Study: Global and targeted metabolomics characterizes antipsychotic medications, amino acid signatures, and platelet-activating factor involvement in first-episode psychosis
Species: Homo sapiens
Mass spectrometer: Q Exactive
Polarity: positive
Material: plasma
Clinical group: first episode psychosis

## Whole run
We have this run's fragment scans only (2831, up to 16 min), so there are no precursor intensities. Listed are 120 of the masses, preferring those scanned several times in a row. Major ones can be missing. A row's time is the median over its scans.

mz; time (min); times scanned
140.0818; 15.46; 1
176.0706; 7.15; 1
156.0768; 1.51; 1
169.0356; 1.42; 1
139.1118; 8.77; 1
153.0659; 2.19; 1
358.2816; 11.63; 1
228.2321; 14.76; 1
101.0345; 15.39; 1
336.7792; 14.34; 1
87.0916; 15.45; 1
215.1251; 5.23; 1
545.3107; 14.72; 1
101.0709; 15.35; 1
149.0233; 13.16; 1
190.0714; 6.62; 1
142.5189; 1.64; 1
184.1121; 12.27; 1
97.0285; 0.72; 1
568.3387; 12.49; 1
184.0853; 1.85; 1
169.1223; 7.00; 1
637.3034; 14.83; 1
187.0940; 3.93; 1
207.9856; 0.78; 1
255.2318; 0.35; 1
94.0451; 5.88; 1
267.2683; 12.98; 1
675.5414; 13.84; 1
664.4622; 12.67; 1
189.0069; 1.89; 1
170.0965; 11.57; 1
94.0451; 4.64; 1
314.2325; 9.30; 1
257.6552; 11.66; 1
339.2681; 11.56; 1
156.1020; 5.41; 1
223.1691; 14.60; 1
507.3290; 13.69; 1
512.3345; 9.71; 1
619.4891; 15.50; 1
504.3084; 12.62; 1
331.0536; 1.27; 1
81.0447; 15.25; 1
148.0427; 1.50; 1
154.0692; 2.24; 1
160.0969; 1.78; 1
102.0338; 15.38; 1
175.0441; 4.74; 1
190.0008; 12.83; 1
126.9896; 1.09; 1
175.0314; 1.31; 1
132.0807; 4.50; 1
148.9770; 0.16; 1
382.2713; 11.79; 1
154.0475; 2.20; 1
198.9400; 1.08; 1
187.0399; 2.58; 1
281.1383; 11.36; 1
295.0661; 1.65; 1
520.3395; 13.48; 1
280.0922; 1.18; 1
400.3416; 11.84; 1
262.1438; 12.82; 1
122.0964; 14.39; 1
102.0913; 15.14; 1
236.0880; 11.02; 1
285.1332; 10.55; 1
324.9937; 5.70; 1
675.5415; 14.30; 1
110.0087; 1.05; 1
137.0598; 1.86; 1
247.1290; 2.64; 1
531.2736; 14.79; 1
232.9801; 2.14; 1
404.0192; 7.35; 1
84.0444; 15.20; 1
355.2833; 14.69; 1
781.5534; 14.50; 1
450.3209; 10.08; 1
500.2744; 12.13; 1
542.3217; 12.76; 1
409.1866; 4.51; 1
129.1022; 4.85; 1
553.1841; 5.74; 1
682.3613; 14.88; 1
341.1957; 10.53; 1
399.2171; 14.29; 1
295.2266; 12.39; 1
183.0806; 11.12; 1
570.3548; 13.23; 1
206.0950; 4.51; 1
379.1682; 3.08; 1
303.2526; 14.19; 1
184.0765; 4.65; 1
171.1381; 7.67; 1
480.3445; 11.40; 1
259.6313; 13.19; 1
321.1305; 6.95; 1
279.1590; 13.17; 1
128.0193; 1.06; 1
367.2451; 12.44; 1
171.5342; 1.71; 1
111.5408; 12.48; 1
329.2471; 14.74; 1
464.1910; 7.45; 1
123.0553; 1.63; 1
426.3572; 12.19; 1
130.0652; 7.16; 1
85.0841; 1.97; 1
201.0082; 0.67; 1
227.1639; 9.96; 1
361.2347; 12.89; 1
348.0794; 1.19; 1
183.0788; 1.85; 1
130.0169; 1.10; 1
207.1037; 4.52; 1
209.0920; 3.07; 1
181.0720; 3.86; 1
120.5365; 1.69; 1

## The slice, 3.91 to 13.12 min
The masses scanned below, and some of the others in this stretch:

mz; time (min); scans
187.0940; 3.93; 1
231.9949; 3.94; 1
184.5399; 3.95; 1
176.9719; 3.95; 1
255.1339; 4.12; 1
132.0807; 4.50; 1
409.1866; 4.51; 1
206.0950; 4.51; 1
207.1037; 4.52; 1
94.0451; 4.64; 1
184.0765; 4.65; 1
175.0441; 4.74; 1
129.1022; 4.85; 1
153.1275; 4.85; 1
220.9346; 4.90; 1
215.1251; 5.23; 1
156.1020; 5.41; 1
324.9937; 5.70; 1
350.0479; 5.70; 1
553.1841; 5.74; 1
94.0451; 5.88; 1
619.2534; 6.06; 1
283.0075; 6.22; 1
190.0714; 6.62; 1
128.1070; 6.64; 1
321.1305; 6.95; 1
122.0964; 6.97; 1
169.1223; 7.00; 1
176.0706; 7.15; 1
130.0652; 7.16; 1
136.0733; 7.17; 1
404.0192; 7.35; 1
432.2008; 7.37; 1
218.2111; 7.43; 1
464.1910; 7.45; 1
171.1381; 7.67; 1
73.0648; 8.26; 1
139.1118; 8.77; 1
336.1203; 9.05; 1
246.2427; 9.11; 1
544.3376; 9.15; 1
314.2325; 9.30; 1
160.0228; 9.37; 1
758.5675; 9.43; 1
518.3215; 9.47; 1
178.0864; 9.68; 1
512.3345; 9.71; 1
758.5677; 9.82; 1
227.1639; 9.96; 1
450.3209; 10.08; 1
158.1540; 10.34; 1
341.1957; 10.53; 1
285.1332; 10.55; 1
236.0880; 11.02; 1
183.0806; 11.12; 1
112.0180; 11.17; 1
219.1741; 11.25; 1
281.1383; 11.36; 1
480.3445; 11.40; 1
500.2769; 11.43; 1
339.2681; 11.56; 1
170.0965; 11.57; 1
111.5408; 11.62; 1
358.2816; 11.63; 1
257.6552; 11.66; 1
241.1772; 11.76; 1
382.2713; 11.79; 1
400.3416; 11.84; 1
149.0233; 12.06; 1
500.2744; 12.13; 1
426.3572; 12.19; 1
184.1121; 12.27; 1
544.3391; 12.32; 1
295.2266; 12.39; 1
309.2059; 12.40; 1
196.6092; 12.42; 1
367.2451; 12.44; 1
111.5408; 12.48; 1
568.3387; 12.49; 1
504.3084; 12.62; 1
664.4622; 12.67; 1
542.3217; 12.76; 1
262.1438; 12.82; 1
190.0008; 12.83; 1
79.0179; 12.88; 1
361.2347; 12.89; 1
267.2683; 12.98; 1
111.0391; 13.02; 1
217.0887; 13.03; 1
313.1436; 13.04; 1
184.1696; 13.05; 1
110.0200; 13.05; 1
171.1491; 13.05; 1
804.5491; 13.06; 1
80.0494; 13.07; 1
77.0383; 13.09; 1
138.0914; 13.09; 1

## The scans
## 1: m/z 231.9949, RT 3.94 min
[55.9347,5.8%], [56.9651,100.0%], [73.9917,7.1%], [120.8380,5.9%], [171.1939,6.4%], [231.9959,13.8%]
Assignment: Likely inorganic or metal-containing ion. This scan alone may not settle the call.

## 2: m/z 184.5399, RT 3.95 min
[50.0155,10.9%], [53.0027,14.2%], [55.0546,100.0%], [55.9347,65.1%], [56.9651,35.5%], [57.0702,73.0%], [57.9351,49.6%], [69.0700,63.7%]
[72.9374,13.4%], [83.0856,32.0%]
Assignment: Unassigned.

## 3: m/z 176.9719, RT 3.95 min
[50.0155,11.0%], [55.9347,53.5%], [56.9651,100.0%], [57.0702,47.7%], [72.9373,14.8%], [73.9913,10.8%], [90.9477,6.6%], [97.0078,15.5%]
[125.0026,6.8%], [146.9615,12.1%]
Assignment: Likely inorganic or metal-containing ion.

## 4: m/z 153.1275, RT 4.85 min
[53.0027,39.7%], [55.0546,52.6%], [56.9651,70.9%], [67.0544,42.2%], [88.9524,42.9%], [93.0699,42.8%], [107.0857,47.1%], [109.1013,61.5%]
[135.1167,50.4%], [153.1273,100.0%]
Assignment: Ion C10H17O+, likely [M+H]+ of C10H16O; structure open.
Peak formulas, by exact mass: 153.1273 C10H17O+ precursor; 135.1167 C10H15+ (H2O lost); 109.1013 C8H13+ (C2H4O lost); 107.0857 C8H11+ (C2H6O lost); 93.0699 C7H9+ (C3H8O lost); 67.0544 C5H7+ (C5H10O lost); 55.0546 C4H7+ (C6H10O lost); 53.0027 C3HO+
Ranked candidates: Pulegone, CC(C)=C1CCC(C)CC1=O as [M+H]+: 0.23; alpha-Campholenal, CC1=CCC(CC=O)C1(C)C as [M+H]+: 0.08; dihydrocarvone, C=C(C)C1CCC(C)C(=O)C1 as [M+H]+: 0.08; Citronellic acid, CC(C)=CCCC(C)CC(=O)O as [M+H-H2O]+: 0.07; something else: 0.54

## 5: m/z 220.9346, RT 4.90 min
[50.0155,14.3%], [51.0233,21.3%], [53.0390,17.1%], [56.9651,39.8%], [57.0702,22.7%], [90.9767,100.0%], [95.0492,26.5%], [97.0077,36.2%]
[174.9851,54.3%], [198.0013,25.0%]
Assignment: Unassigned.

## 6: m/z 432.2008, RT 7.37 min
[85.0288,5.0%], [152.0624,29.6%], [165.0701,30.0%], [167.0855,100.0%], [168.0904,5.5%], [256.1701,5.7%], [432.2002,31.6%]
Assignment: [M]+ of C23H30NO7, probably Diphenhydramine N-glucuronide, C[N+](C)(CCOC(c1ccccc1)c1ccccc1)C1OC(C(=O)O)C(O)C(O)C1O. Likely class: Organooxygen compounds.
Peak formulas, by exact mass: 432.2002 C23H30NO7+ precursor; 256.1701 C17H22NO+; 167.0855 C13H11+ (*C(c1ccccc1)c1ccccc1); 165.0701 C13H9+; 152.0624 C12H8+•; 85.0288 C4H5O2+
Ranked candidates for C23H30NO7 [M]+: Diphenhydramine N-glucuronide, C[N+](C)(CCOC(c1ccccc1)c1ccccc1)C1OC(C(=O)O)C(O)C(O)C1O: 0.77; something else: 0.23

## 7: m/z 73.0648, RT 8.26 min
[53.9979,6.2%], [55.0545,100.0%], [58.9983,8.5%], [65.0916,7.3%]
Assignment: Ion formula C4H9O+; adduct and structure open.
Peak formulas, by exact mass: 55.0545 C4H7+ (H2O lost)
Ranked candidates for C4H8O [M+H]+: 2-methylpropanal, CC(C)C=O: 0.11; Butanone, CCC(C)=O: 0.06; something else: 0.83

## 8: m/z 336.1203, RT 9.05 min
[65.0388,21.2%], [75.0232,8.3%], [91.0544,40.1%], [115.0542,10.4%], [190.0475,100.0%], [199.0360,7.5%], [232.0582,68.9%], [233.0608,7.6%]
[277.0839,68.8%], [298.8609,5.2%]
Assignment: Ion C18H17F3NO2+, likely [M+H]+ of C18H16F3NO2; structure open.
Peak formulas, by exact mass: 277.0839 C16H12F3O+ (C2H5NO lost); 232.0582 C10H9F3NO2+; 190.0475 C8H7F3NO+; 115.0542 C9H7+

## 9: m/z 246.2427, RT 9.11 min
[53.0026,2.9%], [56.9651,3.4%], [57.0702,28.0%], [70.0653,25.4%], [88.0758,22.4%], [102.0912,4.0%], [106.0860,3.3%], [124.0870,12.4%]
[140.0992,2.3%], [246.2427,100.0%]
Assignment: Ion formula C14H32NO2+; adduct and structure open.
Peak formulas, by exact mass: 246.2427 C14H32NO2+ precursor; 57.0702 C4H9+

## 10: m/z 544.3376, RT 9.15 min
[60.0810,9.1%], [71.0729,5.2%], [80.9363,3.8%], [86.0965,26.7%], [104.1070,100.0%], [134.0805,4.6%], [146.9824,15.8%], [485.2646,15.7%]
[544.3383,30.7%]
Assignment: Ion C26H52NNaO7P+, likely [M+Na]+ of C26H52NO7P; structure open. Likely class: Glycerophospholipids.
Peak formulas, by exact mass: 544.3383 C26H52NNaO7P+ precursor; 485.2646 C23H43NaO7P+ (C3H9N lost); 146.9824 C2H5NaO4P+; 134.0805 C5H12NO3+; 104.1070 C5H14NO+; 86.0965 C5H12N+; 60.0810 C3H10N+

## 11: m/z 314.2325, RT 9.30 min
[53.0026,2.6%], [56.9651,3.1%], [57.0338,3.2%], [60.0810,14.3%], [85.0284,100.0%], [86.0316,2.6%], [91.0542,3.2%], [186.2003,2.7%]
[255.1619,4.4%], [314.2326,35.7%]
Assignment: Ion formula C17H32NO4+; adduct and structure open. Likely class: Fatty Acyls.
Peak formulas, by exact mass: 314.2326 C17H32NO4+ precursor; 85.0284 C4H5O2+; 60.0810 C3H10N+

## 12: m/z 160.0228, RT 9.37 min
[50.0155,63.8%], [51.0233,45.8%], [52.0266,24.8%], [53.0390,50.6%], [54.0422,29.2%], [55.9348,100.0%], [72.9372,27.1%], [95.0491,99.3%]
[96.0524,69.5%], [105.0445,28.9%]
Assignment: Fragments with one fitting formula: 105.0445 C6H5N2+.

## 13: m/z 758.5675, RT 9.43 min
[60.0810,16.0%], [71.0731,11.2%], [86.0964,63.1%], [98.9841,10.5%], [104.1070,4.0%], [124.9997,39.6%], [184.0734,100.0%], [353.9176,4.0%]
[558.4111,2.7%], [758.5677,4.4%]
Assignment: Level 3: PC 34:2 | C42H80NO8P | [M+H]+.
Peak formulas, by exact mass: 758.5677 C42H81NO8P+ precursor; 184.0734 C5H15NO4P+; 124.9997 C2H6O4P+; 104.1070 C5H14NO+; 98.9841 H4O4P+; 86.0964 C5H12N+; 60.0810 C3H10N+

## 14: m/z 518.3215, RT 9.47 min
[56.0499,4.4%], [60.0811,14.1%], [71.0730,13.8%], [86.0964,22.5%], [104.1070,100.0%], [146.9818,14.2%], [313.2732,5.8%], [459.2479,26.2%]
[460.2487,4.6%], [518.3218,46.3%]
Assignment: Lipid LPC 16:0 (C24H50NO7P, [M+Na]+), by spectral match. Branching and the place of the chain on the backbone are not determined. Belongs to lysophosphatidylcholine.
Peak formulas, by exact mass: 518.3218 C24H50NNaO7P+ precursor; 459.2479 C21H41NaO7P+ (C3H9N lost); 313.2732 C19H37O3+; 146.9818 C2H5NaO4P+; 104.1070 C5H14NO+; 86.0964 C5H12N+; 60.0811 C3H10N+

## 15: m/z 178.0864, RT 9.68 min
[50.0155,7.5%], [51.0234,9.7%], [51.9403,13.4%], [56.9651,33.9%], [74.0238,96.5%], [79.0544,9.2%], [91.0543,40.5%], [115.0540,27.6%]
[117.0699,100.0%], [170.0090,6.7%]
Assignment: Ion C10H12NO2+, likely [M+H]+ of C10H11NO2; structure open.
Peak formulas, by exact mass: 117.0699 C9H9+ (CH3NO2 lost); 115.0540 C9H7+ (CH5NO2 lost); 91.0543 C7H7+ (C3H5NO2 lost); 79.0544 C6H7+ (C4H5NO2 lost); 74.0238 C2H4NO2+; 51.0234 C4H3+
Ranked candidates for C10H11NO2 [M+H]+: 6-phenyl-1,3-oxazinan-2-one, O=C1NCCC(c2ccccc2)O1: 0.40; 3-isocyanato-1-phenylpropan-1-ol, O=C=NCCC(O)c1ccccc1: 0.05; something else: 0.55

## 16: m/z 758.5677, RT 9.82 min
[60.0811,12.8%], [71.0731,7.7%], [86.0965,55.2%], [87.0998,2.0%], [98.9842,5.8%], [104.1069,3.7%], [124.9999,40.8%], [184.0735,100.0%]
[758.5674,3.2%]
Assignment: Lipid: PC 34:2 (C42H80NO8P, [M+H]+).
Peak formulas, by exact mass: 758.5674 C42H81NO8P+ precursor; 184.0735 C5H15NO4P+; 124.9999 C2H6O4P+; 98.9842 H4O4P+; 86.0965 C5H12N+; 60.0811 C3H10N+

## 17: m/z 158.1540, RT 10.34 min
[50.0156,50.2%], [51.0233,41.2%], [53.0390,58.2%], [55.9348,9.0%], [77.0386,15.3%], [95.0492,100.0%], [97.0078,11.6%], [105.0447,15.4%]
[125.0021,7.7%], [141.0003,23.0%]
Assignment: Best ion formula, uncertain: C9H20NO+. This spectrum alone may not be enough to confirm it.

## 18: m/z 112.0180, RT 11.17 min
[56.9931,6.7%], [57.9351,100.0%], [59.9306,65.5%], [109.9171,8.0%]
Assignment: Likely inorganic or metal-containing ion.

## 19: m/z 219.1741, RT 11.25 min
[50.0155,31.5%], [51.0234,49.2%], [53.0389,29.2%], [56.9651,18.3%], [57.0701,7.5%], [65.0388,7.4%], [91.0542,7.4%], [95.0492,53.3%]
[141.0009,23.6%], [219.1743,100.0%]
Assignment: Ion C15H23O+, likely [M+H]+ of C15H22O; structure open.
Peak formulas, by exact mass: 219.1743 C15H23O+ precursor; 95.0492 C6H7O+; 91.0542 C7H7+; 65.0388 C5H5+; 57.0701 C4H9+; 53.0389 C4H5+; 51.0234 C4H3+; 50.0155 C4H2+•

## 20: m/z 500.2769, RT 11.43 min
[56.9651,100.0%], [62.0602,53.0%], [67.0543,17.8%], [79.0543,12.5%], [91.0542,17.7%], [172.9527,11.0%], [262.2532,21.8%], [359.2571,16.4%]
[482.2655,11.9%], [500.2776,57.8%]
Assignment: Best ion formula, uncertain: C25H43NO7P+.
Peak formulas, by exact mass: 500.2776 C25H43NO7P+ precursor; 482.2655 C25H41NO6P+ (H2O lost); 359.2571 C23H35O3+; 262.2532 C18H32N+; 91.0542 C7H7+; 79.0543 C6H7+; 67.0543 C5H7+; 62.0602 C2H8NO+

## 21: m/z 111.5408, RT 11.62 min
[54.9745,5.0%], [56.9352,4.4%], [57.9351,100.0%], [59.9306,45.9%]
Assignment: Likely inorganic or metal-containing ion.

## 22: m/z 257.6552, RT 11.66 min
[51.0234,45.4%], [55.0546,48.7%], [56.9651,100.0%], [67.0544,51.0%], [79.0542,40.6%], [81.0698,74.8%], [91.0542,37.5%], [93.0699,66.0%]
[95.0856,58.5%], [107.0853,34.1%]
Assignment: Fragments with one fitting formula: 55.0546 C4H7+, 51.0234 C4H3+.

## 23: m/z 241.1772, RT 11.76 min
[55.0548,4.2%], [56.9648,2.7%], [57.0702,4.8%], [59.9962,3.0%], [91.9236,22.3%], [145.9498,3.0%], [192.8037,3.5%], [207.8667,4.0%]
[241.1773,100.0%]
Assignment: Best ion formula, uncertain: C12H26NaO3+.

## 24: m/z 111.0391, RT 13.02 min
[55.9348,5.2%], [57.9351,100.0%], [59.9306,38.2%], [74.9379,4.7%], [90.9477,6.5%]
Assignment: Likely inorganic or metal-containing ion.

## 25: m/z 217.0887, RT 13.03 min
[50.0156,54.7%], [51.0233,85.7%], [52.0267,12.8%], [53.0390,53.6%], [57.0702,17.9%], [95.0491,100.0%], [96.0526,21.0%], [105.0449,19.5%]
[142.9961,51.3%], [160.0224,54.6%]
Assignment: Fragments with one fitting formula: 95.0491 C6H7O+, 57.0702 C4H9+, 53.0390 C4H5+, 51.0233 C4H3+. Ranked ion formulas (unconfirmed): C10H17O3S+, score 0.15.

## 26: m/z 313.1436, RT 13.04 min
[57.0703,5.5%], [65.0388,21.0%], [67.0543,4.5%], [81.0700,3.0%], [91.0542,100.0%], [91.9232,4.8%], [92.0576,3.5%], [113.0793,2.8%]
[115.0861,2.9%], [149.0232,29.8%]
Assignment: [M+H]+ of C19H20O4; probably Benzyl butyl phthalate, CCCCOC(=O)c1ccccc1C(=O)OCc1ccccc1 or a near isomer. Likely class: Benzene and substituted derivatives.
Peak formulas, by exact mass: 149.0232 C8H5O3+; 91.0542 C7H7+; 67.0543 C5H7+; 65.0388 C5H5+; 57.0703 C4H9+

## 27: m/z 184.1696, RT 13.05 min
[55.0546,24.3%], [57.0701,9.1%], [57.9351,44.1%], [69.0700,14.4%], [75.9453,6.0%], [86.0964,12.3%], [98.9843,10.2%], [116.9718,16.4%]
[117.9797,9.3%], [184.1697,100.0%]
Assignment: Best ion formula, uncertain: C11H22NO+.

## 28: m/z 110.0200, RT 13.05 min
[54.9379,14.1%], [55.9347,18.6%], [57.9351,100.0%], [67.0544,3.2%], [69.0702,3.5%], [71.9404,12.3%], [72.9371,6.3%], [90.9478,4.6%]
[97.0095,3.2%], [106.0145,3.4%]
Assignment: Likely inorganic or metal-containing ion.

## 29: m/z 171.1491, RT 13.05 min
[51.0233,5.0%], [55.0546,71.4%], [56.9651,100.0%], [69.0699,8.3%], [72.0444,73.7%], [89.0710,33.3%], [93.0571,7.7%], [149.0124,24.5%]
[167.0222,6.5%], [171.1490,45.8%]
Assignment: Ion C9H19N2O+, likely [M+H]+ of C9H18N2O; structure open.
Peak formulas, by exact mass: 171.1490 C9H19N2O+ precursor; 89.0710 C3H9N2O+ (C6H10 lost); 72.0444 C3H6NO+ (C6H13N lost); 69.0699 C5H9+; 55.0546 C4H7+; 51.0233 C4H3+
Ranked candidates for C9H18N2O [M+H]+: 3-Cyclohexyl-1,1-dimethylurea, CN(C)C(=O)NC1CCCCC1: 0.37; something else: 0.63

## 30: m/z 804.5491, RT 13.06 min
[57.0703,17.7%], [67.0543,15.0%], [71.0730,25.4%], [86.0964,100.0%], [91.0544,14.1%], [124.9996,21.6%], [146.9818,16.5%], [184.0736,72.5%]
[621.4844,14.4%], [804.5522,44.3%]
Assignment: Fragments with one fitting formula: 91.0544 C7H7+, 86.0964 C5H12N+, 67.0543 C5H7+, 57.0703 C4H9+.

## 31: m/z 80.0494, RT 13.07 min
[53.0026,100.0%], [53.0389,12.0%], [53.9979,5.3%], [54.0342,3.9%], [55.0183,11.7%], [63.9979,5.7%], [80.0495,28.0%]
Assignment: Best ion formula, uncertain: C5H6N+. This spectrum alone may not be enough to confirm it. Some main peaks are unassigned, so the spectrum may be mixed.

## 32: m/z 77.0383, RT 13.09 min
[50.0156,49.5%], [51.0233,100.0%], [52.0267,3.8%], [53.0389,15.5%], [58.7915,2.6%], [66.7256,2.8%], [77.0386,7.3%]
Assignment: Best ion formula, uncertain: C6H5+.
Peak formulas, by exact mass: 77.0386 C6H5+ precursor; 51.0233 C4H3+ (C2H2 lost); 50.0156 C4H2+•
Ranked candidates for C6H6O [M+H-H2O]+: Phenol, Oc1ccccc1: 0.39; something else: 0.61

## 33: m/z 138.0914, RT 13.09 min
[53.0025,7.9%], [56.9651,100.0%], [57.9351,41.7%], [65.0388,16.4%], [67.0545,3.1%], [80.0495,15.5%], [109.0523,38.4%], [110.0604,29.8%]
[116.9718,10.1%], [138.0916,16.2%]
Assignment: Ion formula C8H12NO+; adduct and structure open. Some main peaks are unassigned, so the spectrum may be mixed.

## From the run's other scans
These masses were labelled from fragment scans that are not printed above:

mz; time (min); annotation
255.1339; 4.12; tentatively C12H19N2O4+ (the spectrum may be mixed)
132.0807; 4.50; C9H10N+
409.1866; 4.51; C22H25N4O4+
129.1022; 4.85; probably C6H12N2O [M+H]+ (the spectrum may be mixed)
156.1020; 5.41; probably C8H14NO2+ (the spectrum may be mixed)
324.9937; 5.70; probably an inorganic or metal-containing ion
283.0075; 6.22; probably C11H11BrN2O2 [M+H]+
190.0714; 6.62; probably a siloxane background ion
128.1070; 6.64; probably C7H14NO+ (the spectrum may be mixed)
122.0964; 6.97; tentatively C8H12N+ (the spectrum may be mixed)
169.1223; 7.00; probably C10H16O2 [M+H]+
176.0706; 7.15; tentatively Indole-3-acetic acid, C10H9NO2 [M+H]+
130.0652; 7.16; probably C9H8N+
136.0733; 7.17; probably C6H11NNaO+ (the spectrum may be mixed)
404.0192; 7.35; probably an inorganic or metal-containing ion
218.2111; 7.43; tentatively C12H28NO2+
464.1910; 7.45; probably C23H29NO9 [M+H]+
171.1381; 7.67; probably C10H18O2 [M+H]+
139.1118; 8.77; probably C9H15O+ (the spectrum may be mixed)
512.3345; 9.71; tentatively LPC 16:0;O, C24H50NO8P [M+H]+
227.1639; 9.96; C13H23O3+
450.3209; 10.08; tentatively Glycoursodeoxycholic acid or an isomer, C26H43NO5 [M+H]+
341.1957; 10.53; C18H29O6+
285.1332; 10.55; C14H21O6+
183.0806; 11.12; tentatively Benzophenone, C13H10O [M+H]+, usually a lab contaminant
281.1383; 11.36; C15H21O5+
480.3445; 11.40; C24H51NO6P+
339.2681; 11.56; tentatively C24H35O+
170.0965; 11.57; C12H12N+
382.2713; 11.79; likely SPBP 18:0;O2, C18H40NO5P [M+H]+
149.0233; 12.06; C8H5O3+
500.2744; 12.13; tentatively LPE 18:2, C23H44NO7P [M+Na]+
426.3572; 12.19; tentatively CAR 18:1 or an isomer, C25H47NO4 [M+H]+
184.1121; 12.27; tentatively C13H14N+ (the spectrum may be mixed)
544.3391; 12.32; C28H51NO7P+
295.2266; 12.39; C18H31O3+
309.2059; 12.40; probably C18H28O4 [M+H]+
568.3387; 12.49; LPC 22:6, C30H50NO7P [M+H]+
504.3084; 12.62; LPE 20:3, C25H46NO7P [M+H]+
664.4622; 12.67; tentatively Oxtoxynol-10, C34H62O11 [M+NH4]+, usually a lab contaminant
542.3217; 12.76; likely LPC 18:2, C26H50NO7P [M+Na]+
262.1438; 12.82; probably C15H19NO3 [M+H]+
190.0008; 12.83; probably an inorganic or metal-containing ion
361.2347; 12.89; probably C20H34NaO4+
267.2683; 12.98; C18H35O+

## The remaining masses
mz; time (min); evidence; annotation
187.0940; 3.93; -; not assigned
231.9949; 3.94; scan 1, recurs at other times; probably an inorganic or metal-containing ion (perhaps background, or a peak's tail)
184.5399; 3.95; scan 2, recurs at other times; not assigned (perhaps background, or a peak's tail)
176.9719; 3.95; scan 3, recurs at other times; probably an inorganic or metal-containing ion (perhaps background, or a peak's tail)
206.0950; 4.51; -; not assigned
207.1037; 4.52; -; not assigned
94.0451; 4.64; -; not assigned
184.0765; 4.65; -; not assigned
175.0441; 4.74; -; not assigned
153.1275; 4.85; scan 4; probably C10H16O [M+H]+
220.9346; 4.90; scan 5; not assigned
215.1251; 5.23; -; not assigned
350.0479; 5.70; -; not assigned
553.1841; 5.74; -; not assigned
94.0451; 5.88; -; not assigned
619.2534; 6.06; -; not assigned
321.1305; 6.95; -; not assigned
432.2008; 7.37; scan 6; likely Diphenhydramine N-glucuronide, C23H30NO7 [M]+
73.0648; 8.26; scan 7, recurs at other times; C4H9O+ (perhaps background, or a peak's tail)
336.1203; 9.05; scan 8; probably C18H16F3NO2 [M+H]+
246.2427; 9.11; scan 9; C14H32NO2+
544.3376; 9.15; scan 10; probably C26H52NO7P [M+Na]+
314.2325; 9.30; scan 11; C17H32NO4+
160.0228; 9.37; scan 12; not assigned
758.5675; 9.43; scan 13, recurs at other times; PC 34:2, C42H80NO8P [M+H]+ (perhaps background, or a peak's tail)
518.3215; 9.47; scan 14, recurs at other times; putatively LPC 16:0, C24H50NO7P [M+Na]+ (perhaps background, or a peak's tail)
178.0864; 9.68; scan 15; probably C10H11NO2 [M+H]+
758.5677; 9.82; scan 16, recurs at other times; PC 34:2, C42H80NO8P [M+H]+ (perhaps background, or a peak's tail)
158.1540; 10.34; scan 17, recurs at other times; tentatively C9H20NO+ (perhaps background, or a peak's tail)
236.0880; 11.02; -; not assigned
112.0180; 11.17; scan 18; probably an inorganic or metal-containing ion
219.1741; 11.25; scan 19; probably C15H22O [M+H]+
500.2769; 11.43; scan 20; tentatively C25H43NO7P+
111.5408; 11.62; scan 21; probably an inorganic or metal-containing ion
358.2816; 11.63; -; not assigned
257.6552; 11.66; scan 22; not assigned
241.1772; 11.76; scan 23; tentatively C12H26NaO3+
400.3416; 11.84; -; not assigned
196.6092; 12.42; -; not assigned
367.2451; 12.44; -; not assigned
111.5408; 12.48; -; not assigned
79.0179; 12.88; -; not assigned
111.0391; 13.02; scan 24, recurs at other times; probably an inorganic or metal-containing ion (perhaps background, or a peak's tail)
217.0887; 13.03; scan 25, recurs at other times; not assigned (perhaps background, or a peak's tail)
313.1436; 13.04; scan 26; likely Benzyl butyl phthalate or an isomer, C19H20O4 [M+H]+, usually a lab contaminant
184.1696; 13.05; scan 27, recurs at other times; tentatively C11H22NO+ (perhaps background, or a peak's tail)
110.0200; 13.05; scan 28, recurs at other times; probably an inorganic or metal-containing ion (perhaps background, or a peak's tail)
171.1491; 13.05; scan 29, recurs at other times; probably C9H18N2O [M+H]+ (perhaps background, or a peak's tail)
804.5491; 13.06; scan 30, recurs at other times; not assigned (perhaps background, or a peak's tail)
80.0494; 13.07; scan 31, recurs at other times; tentatively C5H6N+ (the spectrum may be mixed) (perhaps background, or a peak's tail)
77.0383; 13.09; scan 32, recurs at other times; tentatively C6H5+ (perhaps background, or a peak's tail)
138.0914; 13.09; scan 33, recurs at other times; probably C8H12NO+ (the spectrum may be mixed) (perhaps background, or a peak's tail)